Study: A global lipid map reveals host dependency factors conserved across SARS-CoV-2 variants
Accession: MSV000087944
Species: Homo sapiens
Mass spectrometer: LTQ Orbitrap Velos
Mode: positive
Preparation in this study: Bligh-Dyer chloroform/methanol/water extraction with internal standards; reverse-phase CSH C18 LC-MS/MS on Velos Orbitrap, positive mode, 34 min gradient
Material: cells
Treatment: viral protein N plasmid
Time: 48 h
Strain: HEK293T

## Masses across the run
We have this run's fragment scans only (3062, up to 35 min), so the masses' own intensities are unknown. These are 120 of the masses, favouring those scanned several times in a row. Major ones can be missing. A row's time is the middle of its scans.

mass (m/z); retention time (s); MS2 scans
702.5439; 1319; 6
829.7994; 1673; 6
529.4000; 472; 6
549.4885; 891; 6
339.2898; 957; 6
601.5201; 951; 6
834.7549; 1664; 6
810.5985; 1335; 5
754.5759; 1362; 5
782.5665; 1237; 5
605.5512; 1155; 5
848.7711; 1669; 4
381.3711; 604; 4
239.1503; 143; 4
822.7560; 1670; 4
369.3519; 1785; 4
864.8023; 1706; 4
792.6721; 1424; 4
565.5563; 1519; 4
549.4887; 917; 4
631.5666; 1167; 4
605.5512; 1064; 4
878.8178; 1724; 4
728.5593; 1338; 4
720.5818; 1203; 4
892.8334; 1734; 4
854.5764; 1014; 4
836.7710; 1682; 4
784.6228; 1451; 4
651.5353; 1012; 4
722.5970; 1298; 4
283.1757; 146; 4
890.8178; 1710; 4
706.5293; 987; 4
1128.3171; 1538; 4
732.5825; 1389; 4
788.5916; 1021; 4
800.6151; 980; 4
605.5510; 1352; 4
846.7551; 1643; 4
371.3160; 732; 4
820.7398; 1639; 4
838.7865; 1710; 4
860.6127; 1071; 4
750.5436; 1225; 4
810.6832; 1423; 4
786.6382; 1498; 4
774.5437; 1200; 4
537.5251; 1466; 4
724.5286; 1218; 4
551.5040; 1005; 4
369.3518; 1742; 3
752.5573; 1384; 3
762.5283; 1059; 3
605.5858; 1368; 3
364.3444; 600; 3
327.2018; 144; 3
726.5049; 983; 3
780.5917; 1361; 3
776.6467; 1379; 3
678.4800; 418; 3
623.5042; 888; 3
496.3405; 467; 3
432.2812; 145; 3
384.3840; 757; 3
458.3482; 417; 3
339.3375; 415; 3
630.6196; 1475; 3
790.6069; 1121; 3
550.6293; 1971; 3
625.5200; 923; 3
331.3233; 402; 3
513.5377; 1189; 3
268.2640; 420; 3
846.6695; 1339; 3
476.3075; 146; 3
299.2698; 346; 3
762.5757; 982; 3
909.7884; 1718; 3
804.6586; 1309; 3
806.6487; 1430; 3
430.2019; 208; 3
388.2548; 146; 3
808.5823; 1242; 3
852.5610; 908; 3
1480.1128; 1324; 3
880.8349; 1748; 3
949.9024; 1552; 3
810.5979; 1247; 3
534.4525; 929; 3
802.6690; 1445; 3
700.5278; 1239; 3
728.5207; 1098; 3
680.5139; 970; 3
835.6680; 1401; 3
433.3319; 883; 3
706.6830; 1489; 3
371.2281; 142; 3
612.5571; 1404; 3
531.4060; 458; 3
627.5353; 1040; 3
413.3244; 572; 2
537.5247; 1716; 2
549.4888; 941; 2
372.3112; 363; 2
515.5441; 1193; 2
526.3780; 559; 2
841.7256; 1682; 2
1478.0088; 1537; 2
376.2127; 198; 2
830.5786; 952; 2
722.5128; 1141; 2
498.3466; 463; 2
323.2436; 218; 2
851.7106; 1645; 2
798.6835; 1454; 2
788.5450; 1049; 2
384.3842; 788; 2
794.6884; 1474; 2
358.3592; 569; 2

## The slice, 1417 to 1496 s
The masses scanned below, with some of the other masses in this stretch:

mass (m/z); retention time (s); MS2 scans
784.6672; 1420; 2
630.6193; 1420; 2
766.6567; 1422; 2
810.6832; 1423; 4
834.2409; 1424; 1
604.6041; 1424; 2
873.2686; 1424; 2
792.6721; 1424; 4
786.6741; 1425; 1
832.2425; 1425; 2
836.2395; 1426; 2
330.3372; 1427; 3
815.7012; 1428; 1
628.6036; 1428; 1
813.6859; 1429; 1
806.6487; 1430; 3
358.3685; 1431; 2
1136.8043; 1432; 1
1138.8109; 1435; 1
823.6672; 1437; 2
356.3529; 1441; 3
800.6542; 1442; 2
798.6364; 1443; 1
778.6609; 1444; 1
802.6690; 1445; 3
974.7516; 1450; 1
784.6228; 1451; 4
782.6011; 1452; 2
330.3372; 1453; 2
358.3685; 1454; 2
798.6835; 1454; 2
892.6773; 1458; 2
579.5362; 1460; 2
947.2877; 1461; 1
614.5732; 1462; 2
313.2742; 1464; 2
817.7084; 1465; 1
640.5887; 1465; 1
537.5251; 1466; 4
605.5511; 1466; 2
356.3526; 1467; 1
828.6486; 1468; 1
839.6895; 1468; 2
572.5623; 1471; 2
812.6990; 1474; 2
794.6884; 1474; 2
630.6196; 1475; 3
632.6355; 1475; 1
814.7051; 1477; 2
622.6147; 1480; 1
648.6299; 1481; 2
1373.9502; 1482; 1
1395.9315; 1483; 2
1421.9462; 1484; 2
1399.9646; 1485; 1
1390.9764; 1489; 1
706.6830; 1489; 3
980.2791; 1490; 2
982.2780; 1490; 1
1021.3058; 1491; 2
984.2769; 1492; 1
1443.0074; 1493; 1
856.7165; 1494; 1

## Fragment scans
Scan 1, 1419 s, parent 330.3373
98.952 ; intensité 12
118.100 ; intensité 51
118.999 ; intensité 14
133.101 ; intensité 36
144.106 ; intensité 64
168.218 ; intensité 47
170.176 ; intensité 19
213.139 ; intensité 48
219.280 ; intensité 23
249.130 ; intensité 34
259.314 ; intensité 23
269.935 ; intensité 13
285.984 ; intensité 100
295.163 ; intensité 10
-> Tentative composition C20H44NO2+. Much of the strong signal is not assigned to this ion.

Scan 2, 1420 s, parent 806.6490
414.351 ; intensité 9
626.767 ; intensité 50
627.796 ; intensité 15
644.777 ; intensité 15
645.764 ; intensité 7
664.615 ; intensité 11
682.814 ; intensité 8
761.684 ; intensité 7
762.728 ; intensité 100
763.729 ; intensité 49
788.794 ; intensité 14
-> The ion is C46H89NNaO8+. This ion alone may not settle the call.

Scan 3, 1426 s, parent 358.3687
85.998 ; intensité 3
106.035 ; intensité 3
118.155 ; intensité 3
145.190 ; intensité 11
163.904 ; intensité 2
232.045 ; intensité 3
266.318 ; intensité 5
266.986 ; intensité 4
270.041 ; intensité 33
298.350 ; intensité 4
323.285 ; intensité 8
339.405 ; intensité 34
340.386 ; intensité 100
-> Tentative composition C22H48NO2+. Much of the strong signal is not assigned to this ion.

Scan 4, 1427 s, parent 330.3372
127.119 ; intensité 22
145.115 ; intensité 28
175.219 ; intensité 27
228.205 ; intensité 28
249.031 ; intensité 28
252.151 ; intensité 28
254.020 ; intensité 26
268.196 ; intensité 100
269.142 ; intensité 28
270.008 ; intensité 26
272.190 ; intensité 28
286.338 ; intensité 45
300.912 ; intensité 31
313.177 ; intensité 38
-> Tentative composition C20H44NO2+. Much of the strong signal is not assigned to this ion.

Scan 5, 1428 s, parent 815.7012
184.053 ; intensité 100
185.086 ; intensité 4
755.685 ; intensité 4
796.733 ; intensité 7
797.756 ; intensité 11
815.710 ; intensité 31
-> Likely the lipid SM 42:1;O2 (C47H95N2O6P, [M+H]+). A better scan would help confirm this. Estimated probability 0.76.

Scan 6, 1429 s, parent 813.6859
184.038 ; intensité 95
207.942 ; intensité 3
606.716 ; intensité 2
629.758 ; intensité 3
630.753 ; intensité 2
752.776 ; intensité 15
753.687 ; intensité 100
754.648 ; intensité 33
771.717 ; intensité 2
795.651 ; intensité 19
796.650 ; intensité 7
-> Tentative composition C47H94N2O6P+. A better scan would help confirm this. Estimated probability 0.85.
Peaks:
  184.038: C4H11NO5P+
  754.648: C45H89NO5P+
  795.651: C47H90NO6P+•

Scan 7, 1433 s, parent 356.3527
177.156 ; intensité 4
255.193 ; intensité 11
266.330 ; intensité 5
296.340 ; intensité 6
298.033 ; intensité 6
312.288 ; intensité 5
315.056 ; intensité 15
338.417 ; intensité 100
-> The ion is C22H46NO2+. Much of the strong signal is not assigned to this ion.

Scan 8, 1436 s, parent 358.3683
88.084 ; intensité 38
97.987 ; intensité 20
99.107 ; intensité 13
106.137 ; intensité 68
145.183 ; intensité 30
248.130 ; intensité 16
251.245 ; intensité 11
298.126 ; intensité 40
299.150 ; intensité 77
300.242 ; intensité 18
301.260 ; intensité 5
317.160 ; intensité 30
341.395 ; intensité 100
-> Tentative composition C22H48NO2+. A better scan would help confirm this.

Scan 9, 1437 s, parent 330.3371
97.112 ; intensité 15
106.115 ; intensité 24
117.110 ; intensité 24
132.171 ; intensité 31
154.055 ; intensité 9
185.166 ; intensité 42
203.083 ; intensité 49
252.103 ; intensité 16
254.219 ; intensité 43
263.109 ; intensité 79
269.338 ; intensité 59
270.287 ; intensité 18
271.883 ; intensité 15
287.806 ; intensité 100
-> The ion is C20H44NO2+. Much of the strong signal is not assigned to this ion.

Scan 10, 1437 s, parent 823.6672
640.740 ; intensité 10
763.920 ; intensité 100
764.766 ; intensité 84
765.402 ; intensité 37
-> The ion is C46H93N2NaO6P+. A better scan would help confirm this. Much of the strong signal is not assigned to this ion.

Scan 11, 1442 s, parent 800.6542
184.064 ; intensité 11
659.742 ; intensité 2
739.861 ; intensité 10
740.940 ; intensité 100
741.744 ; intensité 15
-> The ion is C46H91NO7P+. A better scan would help confirm this. Much of the strong signal is not assigned to this ion.

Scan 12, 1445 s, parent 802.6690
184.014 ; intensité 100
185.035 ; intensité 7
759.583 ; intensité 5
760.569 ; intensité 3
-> The ion is C46H93NO7P+. Estimated probability 0.95. Class: Glycerophospholipids. A better scan would help confirm this.

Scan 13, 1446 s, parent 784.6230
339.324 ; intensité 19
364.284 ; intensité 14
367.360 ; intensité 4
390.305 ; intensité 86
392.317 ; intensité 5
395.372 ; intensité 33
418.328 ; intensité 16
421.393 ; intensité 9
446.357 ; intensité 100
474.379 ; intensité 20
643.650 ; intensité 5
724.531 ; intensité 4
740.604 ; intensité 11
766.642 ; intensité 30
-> Tentative composition C45H87NO7P+. A better scan would help confirm this.

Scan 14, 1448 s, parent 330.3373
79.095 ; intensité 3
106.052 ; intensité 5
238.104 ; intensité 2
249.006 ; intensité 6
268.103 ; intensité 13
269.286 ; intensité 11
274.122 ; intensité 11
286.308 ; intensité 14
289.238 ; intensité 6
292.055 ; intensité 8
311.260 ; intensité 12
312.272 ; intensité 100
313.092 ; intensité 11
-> Tentative composition C20H44NO2+. Much of the strong signal is not assigned to this ion.

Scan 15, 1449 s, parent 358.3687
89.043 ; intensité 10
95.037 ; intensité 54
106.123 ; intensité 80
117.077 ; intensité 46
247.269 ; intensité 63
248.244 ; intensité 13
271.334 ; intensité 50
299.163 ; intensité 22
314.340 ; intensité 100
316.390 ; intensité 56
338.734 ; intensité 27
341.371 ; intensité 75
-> The ion is C22H48NO2+. Much of the strong signal is not assigned to this ion.

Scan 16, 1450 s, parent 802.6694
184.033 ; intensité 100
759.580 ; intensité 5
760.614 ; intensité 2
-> Tentative composition C46H93NO7P+. A better scan would help confirm this. Much of the strong signal is not assigned to this ion.

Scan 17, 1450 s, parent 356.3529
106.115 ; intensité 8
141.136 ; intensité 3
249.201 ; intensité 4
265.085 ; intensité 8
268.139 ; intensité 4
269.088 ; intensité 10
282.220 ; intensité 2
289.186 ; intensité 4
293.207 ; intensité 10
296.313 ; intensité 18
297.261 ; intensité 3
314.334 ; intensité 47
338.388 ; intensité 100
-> Tentative composition C22H46NO2+. Much of the strong signal is not assigned to this ion.

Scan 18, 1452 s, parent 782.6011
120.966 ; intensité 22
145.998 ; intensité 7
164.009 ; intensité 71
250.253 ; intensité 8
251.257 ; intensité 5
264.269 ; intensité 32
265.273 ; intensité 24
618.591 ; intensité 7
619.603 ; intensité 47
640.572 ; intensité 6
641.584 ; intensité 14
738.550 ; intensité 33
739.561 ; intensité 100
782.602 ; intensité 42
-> A weak lead: PE O-38:1, C43H86NO7P, [M+Na]+. Estimated probability 0.88.
Peaks:
  145.998: C2H6NNaO3P+
  164.009: C2H8NNaO4P+
  250.253: C17H32N+
  264.269: C18H34N+
  619.603: C41H79O3+
  641.584: C41H78NaO3+
  739.561: C41H81NaO7P+
  782.602: C43H86NNaO7P+ (precursor)

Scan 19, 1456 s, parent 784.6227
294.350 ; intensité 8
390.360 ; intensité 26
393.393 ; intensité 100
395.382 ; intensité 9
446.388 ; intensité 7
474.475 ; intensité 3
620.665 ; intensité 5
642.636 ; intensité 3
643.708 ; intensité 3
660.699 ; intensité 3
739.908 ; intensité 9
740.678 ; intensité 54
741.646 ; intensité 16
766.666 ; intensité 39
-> Tentative composition C45H87NO7P+. Much of the strong signal is not assigned to this ion.

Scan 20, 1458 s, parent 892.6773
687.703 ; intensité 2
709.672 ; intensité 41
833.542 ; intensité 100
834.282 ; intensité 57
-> The ion is C50H96NNaO8P+. A better scan would help confirm this. Much of the strong signal is not assigned to this ion.

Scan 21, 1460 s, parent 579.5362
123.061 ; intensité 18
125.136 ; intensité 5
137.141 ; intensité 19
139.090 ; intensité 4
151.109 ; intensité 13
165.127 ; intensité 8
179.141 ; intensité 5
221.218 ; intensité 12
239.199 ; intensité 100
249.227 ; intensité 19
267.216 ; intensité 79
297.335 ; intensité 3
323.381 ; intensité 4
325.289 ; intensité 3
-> The ion is C37H71O4+. A better scan would help confirm this.

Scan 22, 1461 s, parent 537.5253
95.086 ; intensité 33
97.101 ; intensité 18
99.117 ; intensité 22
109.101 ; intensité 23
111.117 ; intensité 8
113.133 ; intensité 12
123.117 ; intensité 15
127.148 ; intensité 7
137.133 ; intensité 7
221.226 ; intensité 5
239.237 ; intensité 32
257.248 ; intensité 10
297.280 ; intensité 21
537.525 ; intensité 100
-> Candidate ion formulas, none certain: C35H69O3+, score 0.89. The first would be C35H68O3 as [M+H]+. Under C35H69O3+: fragments: 297.280 C19H37O2+, 257.248 C16H33O2+, 239.237 C16H31O+, 221.226 C16H29+, 137.133 C10H17+, 127.148 C9H19+, 123.117 C9H15+, 113.133 C8H17+, 111.117 C8H15+, 109.101 C8H13+, 99.117 C7H15+, 97.101 C7H13+, 95.086 C7H11+. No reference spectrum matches.

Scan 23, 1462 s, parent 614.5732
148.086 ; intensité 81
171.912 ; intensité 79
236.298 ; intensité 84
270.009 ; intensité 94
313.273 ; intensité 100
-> Tentative composition C37H76NO5+.

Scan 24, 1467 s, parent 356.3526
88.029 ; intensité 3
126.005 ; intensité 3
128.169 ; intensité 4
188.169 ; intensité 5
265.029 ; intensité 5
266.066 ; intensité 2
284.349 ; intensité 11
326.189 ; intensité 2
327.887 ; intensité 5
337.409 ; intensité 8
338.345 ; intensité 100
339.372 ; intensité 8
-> Tentative composition C22H46NO2+.

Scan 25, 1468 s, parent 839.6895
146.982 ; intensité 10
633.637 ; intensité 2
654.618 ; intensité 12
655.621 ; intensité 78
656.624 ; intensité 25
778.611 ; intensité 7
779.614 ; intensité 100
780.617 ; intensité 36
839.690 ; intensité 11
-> Tentative composition C47H95N2NaO6P+. What was isolated is the M+2 isotope of that ion.

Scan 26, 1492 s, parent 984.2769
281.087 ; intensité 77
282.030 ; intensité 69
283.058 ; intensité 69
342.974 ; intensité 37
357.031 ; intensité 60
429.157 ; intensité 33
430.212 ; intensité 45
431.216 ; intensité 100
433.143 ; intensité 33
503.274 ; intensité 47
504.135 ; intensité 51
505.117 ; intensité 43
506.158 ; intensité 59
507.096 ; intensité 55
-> Reads as siloxane background ion. A better scan would help confirm this. Estimated probability 0.93.

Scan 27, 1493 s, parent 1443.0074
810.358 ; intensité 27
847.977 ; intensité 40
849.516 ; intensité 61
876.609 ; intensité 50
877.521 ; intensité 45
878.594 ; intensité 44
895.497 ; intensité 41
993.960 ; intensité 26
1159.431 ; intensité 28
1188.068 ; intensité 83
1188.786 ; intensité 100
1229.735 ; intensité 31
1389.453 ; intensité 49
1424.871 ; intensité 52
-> Tentative composition C79H146NO17P2+. Much of the strong signal is not assigned to this ion.

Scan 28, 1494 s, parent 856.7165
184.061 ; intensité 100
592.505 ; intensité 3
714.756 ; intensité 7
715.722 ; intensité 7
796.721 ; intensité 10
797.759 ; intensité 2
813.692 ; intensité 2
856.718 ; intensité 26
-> Tentative composition C50H99NO7P+. A better scan would help confirm this. Estimated probability 0.72.
Peaks:
  184.061: C8H10NO4+
  856.718: C50H99NO7P+ (precursor)

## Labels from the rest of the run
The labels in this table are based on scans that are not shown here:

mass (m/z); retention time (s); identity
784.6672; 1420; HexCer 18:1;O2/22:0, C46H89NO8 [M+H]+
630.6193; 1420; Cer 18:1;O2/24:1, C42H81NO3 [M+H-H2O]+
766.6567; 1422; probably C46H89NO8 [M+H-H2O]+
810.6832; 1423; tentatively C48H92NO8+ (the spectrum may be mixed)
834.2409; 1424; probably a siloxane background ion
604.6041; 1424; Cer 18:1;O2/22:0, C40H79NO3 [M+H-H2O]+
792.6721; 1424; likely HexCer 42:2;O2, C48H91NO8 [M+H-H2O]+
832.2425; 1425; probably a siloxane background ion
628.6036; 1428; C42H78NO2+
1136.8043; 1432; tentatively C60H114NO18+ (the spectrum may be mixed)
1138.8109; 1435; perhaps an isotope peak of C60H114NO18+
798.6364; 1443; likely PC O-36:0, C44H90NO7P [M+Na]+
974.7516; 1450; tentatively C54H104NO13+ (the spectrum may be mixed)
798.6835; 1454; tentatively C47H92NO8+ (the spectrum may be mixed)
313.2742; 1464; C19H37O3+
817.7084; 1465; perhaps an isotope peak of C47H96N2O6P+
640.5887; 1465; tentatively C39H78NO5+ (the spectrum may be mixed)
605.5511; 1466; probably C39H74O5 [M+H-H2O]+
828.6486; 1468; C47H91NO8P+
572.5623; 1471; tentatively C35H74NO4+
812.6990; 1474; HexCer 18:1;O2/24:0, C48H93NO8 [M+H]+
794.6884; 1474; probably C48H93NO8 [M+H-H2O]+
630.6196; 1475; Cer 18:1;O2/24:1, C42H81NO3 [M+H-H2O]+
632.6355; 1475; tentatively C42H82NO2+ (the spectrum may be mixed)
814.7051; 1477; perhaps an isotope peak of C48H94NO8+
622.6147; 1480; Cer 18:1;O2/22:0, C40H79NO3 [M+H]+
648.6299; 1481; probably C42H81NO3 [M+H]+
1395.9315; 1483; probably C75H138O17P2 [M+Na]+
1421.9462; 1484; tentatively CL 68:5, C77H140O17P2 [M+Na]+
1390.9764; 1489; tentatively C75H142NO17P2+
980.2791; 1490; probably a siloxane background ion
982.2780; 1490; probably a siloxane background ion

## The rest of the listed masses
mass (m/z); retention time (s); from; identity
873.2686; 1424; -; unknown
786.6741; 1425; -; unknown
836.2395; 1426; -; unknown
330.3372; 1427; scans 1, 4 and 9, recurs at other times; tentatively C20H44NO2+ (the spectrum may be mixed) (perhaps background, or a peak's tail)
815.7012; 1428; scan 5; likely SM 42:1;O2, C47H95N2O6P [M+H]+
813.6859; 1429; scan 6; tentatively C47H94N2O6P+
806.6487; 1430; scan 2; probably C46H89NNaO8+
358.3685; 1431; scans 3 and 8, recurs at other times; tentatively C22H48NO2+ (the spectrum may be mixed) (perhaps background, or a peak's tail)
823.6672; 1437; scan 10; probably C46H93N2NaO6P+ (the spectrum may be mixed)
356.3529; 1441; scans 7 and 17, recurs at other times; probably C22H46NO2+ (the spectrum may be mixed) (perhaps background, or a peak's tail)
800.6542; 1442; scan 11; probably C46H91NO7P+ (the spectrum may be mixed)
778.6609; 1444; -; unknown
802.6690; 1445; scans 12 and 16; probably C46H93NO7P+
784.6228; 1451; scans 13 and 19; tentatively C45H87NO7P+
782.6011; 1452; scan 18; tentatively PE O-38:1, C43H86NO7P [M+Na]+
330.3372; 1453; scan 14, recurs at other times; tentatively C20H44NO2+ (the spectrum may be mixed) (perhaps background, or a peak's tail)
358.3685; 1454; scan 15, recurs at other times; probably C22H48NO2+ (the spectrum may be mixed) (perhaps background, or a peak's tail)
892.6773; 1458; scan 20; probably C50H96NNaO8P+ (the spectrum may be mixed)
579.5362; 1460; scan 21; probably C37H71O4+
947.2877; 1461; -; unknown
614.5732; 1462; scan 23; tentatively C37H76NO5+
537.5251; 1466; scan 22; unknown
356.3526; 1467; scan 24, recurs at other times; tentatively C22H46NO2+ (perhaps background, or a peak's tail)
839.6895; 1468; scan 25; perhaps an isotope peak of C47H95N2NaO6P+
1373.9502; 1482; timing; probably [M+H]+ of the molecule that gives 1395.9315 (C75H138O17P2)
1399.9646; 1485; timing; probably [M+H]+ of the molecule that gives 1421.9462 (tentatively CL 68:5)
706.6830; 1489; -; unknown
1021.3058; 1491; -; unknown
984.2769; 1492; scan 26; probably a siloxane background ion
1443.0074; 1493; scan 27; tentatively C79H146NO17P2+ (the spectrum may be mixed)
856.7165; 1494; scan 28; tentatively C50H99NO7P+

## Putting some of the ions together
- At 1483 s, 2 masses probably come from one molecule, C75H138O17P2: 1395.9315 [M+Na]+ and 1373.9502 [M+H]+.
- At 1484 s, 2 masses probably come from one molecule, tentatively CL 68:5 (C77H140O17P2): 1421.9462 [M+Na]+ and 1399.9646 [M+H]+.